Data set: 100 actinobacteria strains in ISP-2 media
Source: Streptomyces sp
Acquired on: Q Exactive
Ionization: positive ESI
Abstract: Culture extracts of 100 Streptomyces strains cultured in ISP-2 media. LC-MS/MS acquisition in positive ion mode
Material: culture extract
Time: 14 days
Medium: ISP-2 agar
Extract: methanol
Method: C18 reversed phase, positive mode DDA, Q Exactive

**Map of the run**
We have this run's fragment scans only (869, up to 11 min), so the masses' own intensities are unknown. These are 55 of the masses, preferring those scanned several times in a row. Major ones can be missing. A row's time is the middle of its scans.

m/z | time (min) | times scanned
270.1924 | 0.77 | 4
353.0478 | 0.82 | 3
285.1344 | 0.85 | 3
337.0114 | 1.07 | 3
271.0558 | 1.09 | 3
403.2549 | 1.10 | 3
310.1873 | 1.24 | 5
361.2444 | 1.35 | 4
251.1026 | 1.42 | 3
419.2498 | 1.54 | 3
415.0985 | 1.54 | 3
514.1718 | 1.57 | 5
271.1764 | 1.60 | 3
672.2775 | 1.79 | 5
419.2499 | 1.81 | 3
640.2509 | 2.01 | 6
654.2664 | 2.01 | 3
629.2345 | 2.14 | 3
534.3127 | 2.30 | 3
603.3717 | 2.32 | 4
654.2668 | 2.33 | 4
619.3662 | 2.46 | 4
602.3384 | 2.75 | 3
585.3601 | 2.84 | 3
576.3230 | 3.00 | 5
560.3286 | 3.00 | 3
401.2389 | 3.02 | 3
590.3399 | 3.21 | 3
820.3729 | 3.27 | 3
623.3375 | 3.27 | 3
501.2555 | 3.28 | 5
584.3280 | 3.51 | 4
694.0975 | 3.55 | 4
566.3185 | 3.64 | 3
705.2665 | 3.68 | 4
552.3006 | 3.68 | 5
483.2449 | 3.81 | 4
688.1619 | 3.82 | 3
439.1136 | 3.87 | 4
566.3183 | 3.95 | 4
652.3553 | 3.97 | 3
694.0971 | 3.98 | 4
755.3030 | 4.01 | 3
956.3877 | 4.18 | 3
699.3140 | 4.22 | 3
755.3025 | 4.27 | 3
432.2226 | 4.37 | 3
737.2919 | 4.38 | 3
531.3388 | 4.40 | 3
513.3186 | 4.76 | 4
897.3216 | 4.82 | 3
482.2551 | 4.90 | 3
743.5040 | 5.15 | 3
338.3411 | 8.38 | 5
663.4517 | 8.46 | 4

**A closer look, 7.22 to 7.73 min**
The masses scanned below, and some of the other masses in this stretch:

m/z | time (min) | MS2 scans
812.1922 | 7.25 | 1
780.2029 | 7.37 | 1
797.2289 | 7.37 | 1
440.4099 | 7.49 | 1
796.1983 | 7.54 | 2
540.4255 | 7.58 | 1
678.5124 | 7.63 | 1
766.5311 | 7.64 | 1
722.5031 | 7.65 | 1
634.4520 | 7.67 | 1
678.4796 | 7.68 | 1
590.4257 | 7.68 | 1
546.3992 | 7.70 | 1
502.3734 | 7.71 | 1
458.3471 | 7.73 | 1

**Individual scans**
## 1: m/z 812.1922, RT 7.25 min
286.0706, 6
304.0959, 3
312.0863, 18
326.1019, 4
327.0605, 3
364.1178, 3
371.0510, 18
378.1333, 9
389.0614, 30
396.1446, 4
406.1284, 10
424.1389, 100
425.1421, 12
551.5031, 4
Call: [M+H]+ of C40H33N3O16; a weak lead is COc1ccc2c(O)c(NC(=O)c3cc(=O)c(O)c(C(=O)OC4C(C)C=C(C)C(=O)c5c(O)c(C)cc6c5C(=O)C5=C(NCC(C)(O5)C(=O)C4O)C6=O)[nH]3)c(=O)oc2c1 or something close to it. Class: Coumarins and derivatives.
Ranked candidates for C40H33N3O16 [M+H]+: 0.12 COc1ccc2c(O)c(NC(=O)c3cc(=O)c(O)c(C(=O)OC4C(C)C=C(C)C(=O)c5c(O)c(C)cc6c5C(=O)C5=C(NCC(C)(O5)C(=O)C4O)C6=O)[nH]3)c(=O)oc2c1 | 0.88 none of these
Peak assignments: 286.0706 C15H12NO5+ | 312.0863 C17H14NO5+ | 378.1333 C22H20NO5+

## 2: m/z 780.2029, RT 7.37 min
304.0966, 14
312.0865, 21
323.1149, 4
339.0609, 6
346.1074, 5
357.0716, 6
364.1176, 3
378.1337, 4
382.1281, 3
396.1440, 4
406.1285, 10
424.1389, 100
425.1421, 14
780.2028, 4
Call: Ion C40H34N3O14+, likely [M+H]+ of C40H33N3O14; structure open. Class: Coumarins and derivatives.
Ranked candidates for C40H33N3O14 [M+H]+: 0.38 Rubradirin C, COc1ccc2c(O)c(NC(=O)c3cccc(C(=O)OC4C(C)C=C(C)C(=O)c5c(O)c(C)cc6c5C(=O)C5=C(NCC(C)(O5)C(=O)C4O)C6=O)n3)c(=O)oc2c1 | 0.08 COc1ccc2cc(NC(=O)c3ccc(O)c(C(=O)OC4C(C)C=C(C)C(=O)c5c(O)c(C)cc6c5C(=O)C5=C(NCC(C)(O5)C(=O)C4O)C6=O)n3)c(=O)oc2c1 (in silico) | 0.54 none of these
Peak assignments: 304.0966 C19H14NO3+ | 312.0865 C17H14NO5+ | 339.0609 C17H11N2O6+ | 780.2028 C40H34N3O14+ precursor

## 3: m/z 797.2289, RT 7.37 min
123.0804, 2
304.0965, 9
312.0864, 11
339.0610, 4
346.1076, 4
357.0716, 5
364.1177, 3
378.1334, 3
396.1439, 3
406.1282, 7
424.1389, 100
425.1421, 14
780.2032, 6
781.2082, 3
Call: Elutes with scan 2, and the two masses fit one molecule, C40H33N3O14, as [M+H]+ there and [M+NH4]+ here. That would make the ion C40H37N4O14+.
Ranked candidates for C40H33N3O14 [M+NH4]+: 0.41 Rubradirin C, COc1ccc2c(O)c(NC(=O)c3cccc(C(=O)OC4C(C)C=C(C)C(=O)c5c(O)c(C)cc6c5C(=O)C5=C(NCC(C)(O5)C(=O)C4O)C6=O)n3)c(=O)oc2c1 | 0.05 COc1ccc2cc(NC(=O)c3ccc(O)c(C(=O)OC4C(C)C=C(C)C(=O)c5c(O)c(C)cc6c5C(=O)C5=C(NCC(C)(O5)C(=O)C4O)C6=O)n3)c(=O)oc2c1 (in silico) | 0.54 none of these
Peak assignments: 304.0965 C19H14NO3+ | 312.0864 C17H14NO5+ | 780.2032 C40H34N3O14+

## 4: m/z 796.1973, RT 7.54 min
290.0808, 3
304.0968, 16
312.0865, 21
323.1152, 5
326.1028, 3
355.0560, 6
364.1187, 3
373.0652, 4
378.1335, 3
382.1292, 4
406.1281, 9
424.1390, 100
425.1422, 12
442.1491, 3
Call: [M+H]+ of C40H33N3O15; a weak lead is Rubradirin B, COc1ccc2c(O)c(NC(=O)c3ccc(O)c(C(=O)OC4C(C)C=C(C)C(=O)c5c(O)c(C)cc6c5C(=O)C5=C(NCC(C)(O5)C(=O)C4O)C6=O)n3)c(=O)oc2c1 or something close to it. Class: Coumarins and derivatives.
Ranked candidates for C40H33N3O15 [M+H]+: 0.36 Rubradirin B, COc1ccc2c(O)c(NC(=O)c3ccc(O)c(C(=O)OC4C(C)C=C(C)C(=O)c5c(O)c(C)cc6c5C(=O)C5=C(NCC(C)(O5)C(=O)C4O)C6=O)n3)c(=O)oc2c1 | 0.64 none of these
Peak assignments: 304.0968 C19H14NO3+ | 312.0865 C17H14NO5+

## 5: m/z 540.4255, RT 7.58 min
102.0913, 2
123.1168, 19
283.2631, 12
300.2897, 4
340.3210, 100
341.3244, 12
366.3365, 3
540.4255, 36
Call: Ion C31H58NO6+, likely [M+H]+ of C31H57NO6; structure open. Class: Fatty Acyls.
Ranked candidates for C31H57NO6 [M+H]+: 0.23 CCCCCCCCCCCCCCCC(=O)OCCN1C(C)(C)CC(OC(=O)CCC(=O)O)CC1(C)C (in silico) | 0.77 none of these
Peak assignments: 123.1168 C9H15+ | 283.2631 C18H35O2+ | 300.2897 C18H38NO2+ | 340.3210 C21H42NO2+ | 540.4255 C31H58NO6+ precursor

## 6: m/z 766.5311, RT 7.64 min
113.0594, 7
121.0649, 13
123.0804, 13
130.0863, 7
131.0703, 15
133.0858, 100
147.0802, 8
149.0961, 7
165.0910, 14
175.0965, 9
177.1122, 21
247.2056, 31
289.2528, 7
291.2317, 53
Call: [M+NH4]+ of C39H72O13; a weak lead is CCCCCCCCCc1ccc(OCCOCCOCCOCCOCCOCCOCCOCCOCCOCCOCCOCCO)cc1 or something close to it.
Ranked candidates for C39H72O13 [M+NH4]+: 0.36 CCCCCCCCCc1ccc(OCCOCCOCCOCCOCCOCCOCCOCCOCCOCCOCCOCCO)cc1 | 0.04 CCC(C)CCC(CC)c1ccc(OCCOCCOCCOCCOCCOCCOCCOCCOCCOCCOCCOCCO)cc1 | 0.03 CCCCCCC(C)(C)c1ccc(OCCOCCOCCOCCOCCOCCOCCOCCOCCOCCOCCOCCO)cc1 | 0.57 none of these
Peak assignments: 113.0594 C6H9O2+ | 121.0649 C8H9O+ | 123.0804 C8H11O+ | 131.0703 C6H11O3+ | 133.0858 C6H13O3+ | 147.0802 C10H11O+ | 149.0961 C10H13O+ | 165.0910 C10H13O2+ | 175.0965 C8H15O4+ | 177.1122 C8H17O4+ | 247.2056 C17H27O+ | 289.2528 C20H33O+ | 291.2317 C19H31O2+

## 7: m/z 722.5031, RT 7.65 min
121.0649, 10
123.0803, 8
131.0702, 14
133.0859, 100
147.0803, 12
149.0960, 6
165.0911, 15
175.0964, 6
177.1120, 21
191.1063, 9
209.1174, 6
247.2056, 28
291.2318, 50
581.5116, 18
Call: [M+NH4]+ of C37H68O12; a weak lead is CCCCCCCCCc1ccc(OCCOCCOCCOCCOCCOCCOCCOCCOCCOCCOCCO)cc1 or something close to it. Class: Phenol ethers.
Ranked candidates for C37H68O12 [M+NH4]+: 0.39 CCCCCCCCCc1ccc(OCCOCCOCCOCCOCCOCCOCCOCCOCCOCCOCCO)cc1 | 0.05 CCCCCCC(C)(C)c1ccc(OCCOCCOCCOCCOCCOCCOCCOCCOCCOCCOCCO)cc1 | 0.05 CCC(C)CCC(CC)c1ccc(OCCOCCOCCOCCOCCOCCOCCOCCOCCOCCOCCO)cc1 | 0.04 CCCCCC(C)(CC)c1ccc(OCCOCCOCCOCCOCCOCCOCCOCCOCCOCCOCCO)cc1 | 0.47 none of these
Peak assignments: 121.0649 C8H9O+ | 123.0803 C8H11O+ | 131.0702 C6H11O3+ | 133.0859 C6H13O3+ | 147.0803 C10H11O+ | 149.0960 C10H13O+ | 165.0911 C10H13O2+ | 175.0964 C8H15O4+ | 177.1120 C8H17O4+ | 191.1063 C12H15O2+ | 209.1174 C12H17O3+ | 247.2056 C17H27O+ | 291.2318 C19H31O2+ | 581.5116 C36H69O5+

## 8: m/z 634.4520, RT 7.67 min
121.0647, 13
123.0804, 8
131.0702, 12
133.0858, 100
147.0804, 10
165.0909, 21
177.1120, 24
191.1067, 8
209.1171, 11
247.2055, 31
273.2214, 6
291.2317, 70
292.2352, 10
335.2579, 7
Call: Tentatively Nonoxynol-9, CCCCCCCCCc1ccc(OCCOCCOCCOCCOCCOCCOCCOCCOCCO)cc1 (C33H60O10, [M+NH4]+). Class: Phenol ethers.
Ranked candidates for C33H60O10 [M+NH4]+: 0.52 Nonoxynol-9, CCCCCCCCCc1ccc(OCCOCCOCCOCCOCCOCCOCCOCCOCCO)cc1 | 0.07 CCC(C)CCC(CC)c1ccc(OCCOCCOCCOCCOCCOCCOCCOCCOCCO)cc1 | 0.06 CCC(C)CC(C)(CC)c1ccc(OCCOCCOCCOCCOCCOCCOCCOCCOCCO)cc1 | 0.05 CCCCCCC(C)(C)c1ccc(OCCOCCOCCOCCOCCOCCOCCOCCOCCO)cc1 | 0.30 none of these
Peak assignments: 121.0647 C8H9O+ | 123.0804 C8H11O+ | 131.0702 C6H11O3+ | 133.0858 C6H13O3+ | 147.0804 C10H11O+ | 165.0909 C10H13O2+ | 177.1120 C8H17O4+ | 191.1067 C12H15O2+ | 209.1171 C12H17O3+ | 247.2055 C17H27O+ | 273.2214 C19H29O+ | 291.2317 C19H31O2+ | 335.2579 C21H35O3+

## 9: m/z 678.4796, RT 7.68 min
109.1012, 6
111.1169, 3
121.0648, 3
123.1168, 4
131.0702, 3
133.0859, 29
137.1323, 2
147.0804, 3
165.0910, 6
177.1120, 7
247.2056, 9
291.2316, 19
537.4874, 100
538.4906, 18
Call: [M+NH4]+ of C35H64O11; a weak lead is CCCCCCCCCc1ccc(OCCOCCOCCOCCOCCOCCOCCOCCOCCOCCO)cc1 or something close to it.
Ranked candidates for C35H64O11 [M+NH4]+: 0.20 CCCCCCCCCc1ccc(OCCOCCOCCOCCOCCOCCOCCOCCOCCOCCO)cc1 | 0.03 CCCCCC(C)(CC)c1ccc(OCCOCCOCCOCCOCCOCCOCCOCCOCCOCCO)cc1 | 0.77 none of these
Peak assignments: 109.1012 C8H13+ | 133.0859 C6H13O3+ | 165.0910 C10H13O2+ | 177.1120 C8H17O4+ | 247.2056 C17H27O+ | 291.2316 C19H31O2+ | 537.4874 C34H65O4+

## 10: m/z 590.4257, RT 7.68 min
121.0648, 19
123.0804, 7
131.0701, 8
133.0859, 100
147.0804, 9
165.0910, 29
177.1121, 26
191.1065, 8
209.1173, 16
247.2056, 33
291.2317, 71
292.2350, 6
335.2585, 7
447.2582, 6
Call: [M+NH4]+ of C31H56O9; a weak lead is CCCCCCCCCc1ccc(OCCOCCOCCOCCOCCOCCOCCOCCO)cc1 or something close to it.
Ranked candidates for C31H56O9 [M+NH4]+: 0.32 CCCCCCCCCc1ccc(OCCOCCOCCOCCOCCOCCOCCOCCO)cc1 | 0.06 CCCCCCC(C)(C)c1ccc(OCCOCCOCCOCCOCCOCCOCCOCCO)cc1 | 0.04 CCC(C)CCC(CC)c1ccc(OCCOCCOCCOCCOCCOCCOCCOCCO)cc1 | 0.04 CCCCC(CCCC)c1ccc(OCCOCCOCCOCCOCCOCCOCCOCCO)cc1 | 0.03 CCCCCC(C)(CC)c1ccc(OCCOCCOCCOCCOCCOCCOCCOCCO)cc1 | 0.51 none of these
Peak assignments: 121.0648 C8H9O+ | 123.0804 C8H11O+ | 131.0701 C6H11O3+ | 147.0804 C10H11O+ | 165.0910 C10H13O2+ | 191.1065 C12H15O2+ | 209.1173 C12H17O3+ | 247.2056 C17H27O+ | 291.2317 C19H31O2+ | 447.2582 C22H39O9+

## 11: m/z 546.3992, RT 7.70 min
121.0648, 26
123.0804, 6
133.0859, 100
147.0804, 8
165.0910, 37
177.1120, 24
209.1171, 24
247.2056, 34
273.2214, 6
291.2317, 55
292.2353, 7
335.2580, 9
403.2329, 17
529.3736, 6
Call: [M+NH4]+ of C29H52O8; a weak lead is CCCCCCCCCc1ccc(OCCOCCOCCOCCOCCOCCOCCO)cc1 or something close to it.
Ranked candidates for C29H52O8 [M+NH4]+: 0.21 CCCCCCCCCc1ccc(OCCOCCOCCOCCOCCOCCOCCO)cc1 | 0.17 CCCCCCC(C)(C)c1ccc(OCCOCCOCCOCCOCCOCCOCCO)cc1 | 0.62 none of these
Peak assignments: 121.0648 C8H9O+ | 123.0804 C8H11O+ | 147.0804 C10H11O+ | 165.0910 C10H13O2+ | 209.1171 C12H17O3+ | 247.2056 C17H27O+ | 273.2214 C19H29O+ | 291.2317 C19H31O2+ | 403.2329 C20H35O8+ | 529.3736 C29H53O8+

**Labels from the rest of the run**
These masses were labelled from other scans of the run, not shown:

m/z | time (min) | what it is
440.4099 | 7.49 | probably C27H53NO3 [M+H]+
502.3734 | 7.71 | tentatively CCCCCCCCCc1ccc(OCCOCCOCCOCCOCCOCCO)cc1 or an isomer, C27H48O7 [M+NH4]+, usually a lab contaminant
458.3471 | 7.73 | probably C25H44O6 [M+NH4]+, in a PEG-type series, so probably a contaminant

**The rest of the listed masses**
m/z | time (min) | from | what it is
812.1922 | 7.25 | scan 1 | tentatively COc1ccc2c(O)c(NC(=O)c3cc(=O)c(O)c(C(=O)OC4C(C)C=C(C)C(=O)c5c(O)c(C)cc6c5C(=O)C5=C(NCC(C)(O5)C(=O)C4O)C6=O)[nH]3)c(=O)oc2c1 or an isomer, C40H33N3O16 [M+H]+
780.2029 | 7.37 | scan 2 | probably C40H33N3O14 [M+H]+
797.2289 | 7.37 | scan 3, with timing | probably [M+NH4]+ of the molecule that gives 780.2029 (C40H33N3O14)
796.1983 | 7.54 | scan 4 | tentatively Rubradirin B or an isomer, C40H33N3O15 [M+H]+
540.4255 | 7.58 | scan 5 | probably C31H57NO6 [M+H]+
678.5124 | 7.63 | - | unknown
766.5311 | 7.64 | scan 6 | tentatively CCCCCCCCCc1ccc(OCCOCCOCCOCCOCCOCCOCCOCCOCCOCCOCCOCCO)cc1 or an isomer, C39H72O13 [M+NH4]+, usually a lab contaminant
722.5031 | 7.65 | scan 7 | tentatively CCCCCCCCCc1ccc(OCCOCCOCCOCCOCCOCCOCCOCCOCCOCCOCCO)cc1 or an isomer, C37H68O12 [M+NH4]+, usually a lab contaminant
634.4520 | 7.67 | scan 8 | tentatively Nonoxynol-9, C33H60O10 [M+NH4]+, usually a lab contaminant
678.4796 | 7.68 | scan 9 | tentatively CCCCCCCCCc1ccc(OCCOCCOCCOCCOCCOCCOCCOCCOCCOCCO)cc1 or an isomer, C35H64O11 [M+NH4]+, usually a lab contaminant
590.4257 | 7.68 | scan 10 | tentatively CCCCCCCCCc1ccc(OCCOCCOCCOCCOCCOCCOCCOCCO)cc1 or an isomer, C31H56O9 [M+NH4]+, usually a lab contaminant
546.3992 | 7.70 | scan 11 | tentatively CCCCCCCCCc1ccc(OCCOCCOCCOCCOCCOCCOCCO)cc1 or an isomer, C29H52O8 [M+NH4]+, usually a lab contaminant

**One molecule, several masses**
- At 7.37 min, 2 masses probably come from one molecule, C40H33N3O14: 780.2029 [M+H]+ and 797.2289 [M+NH4]+.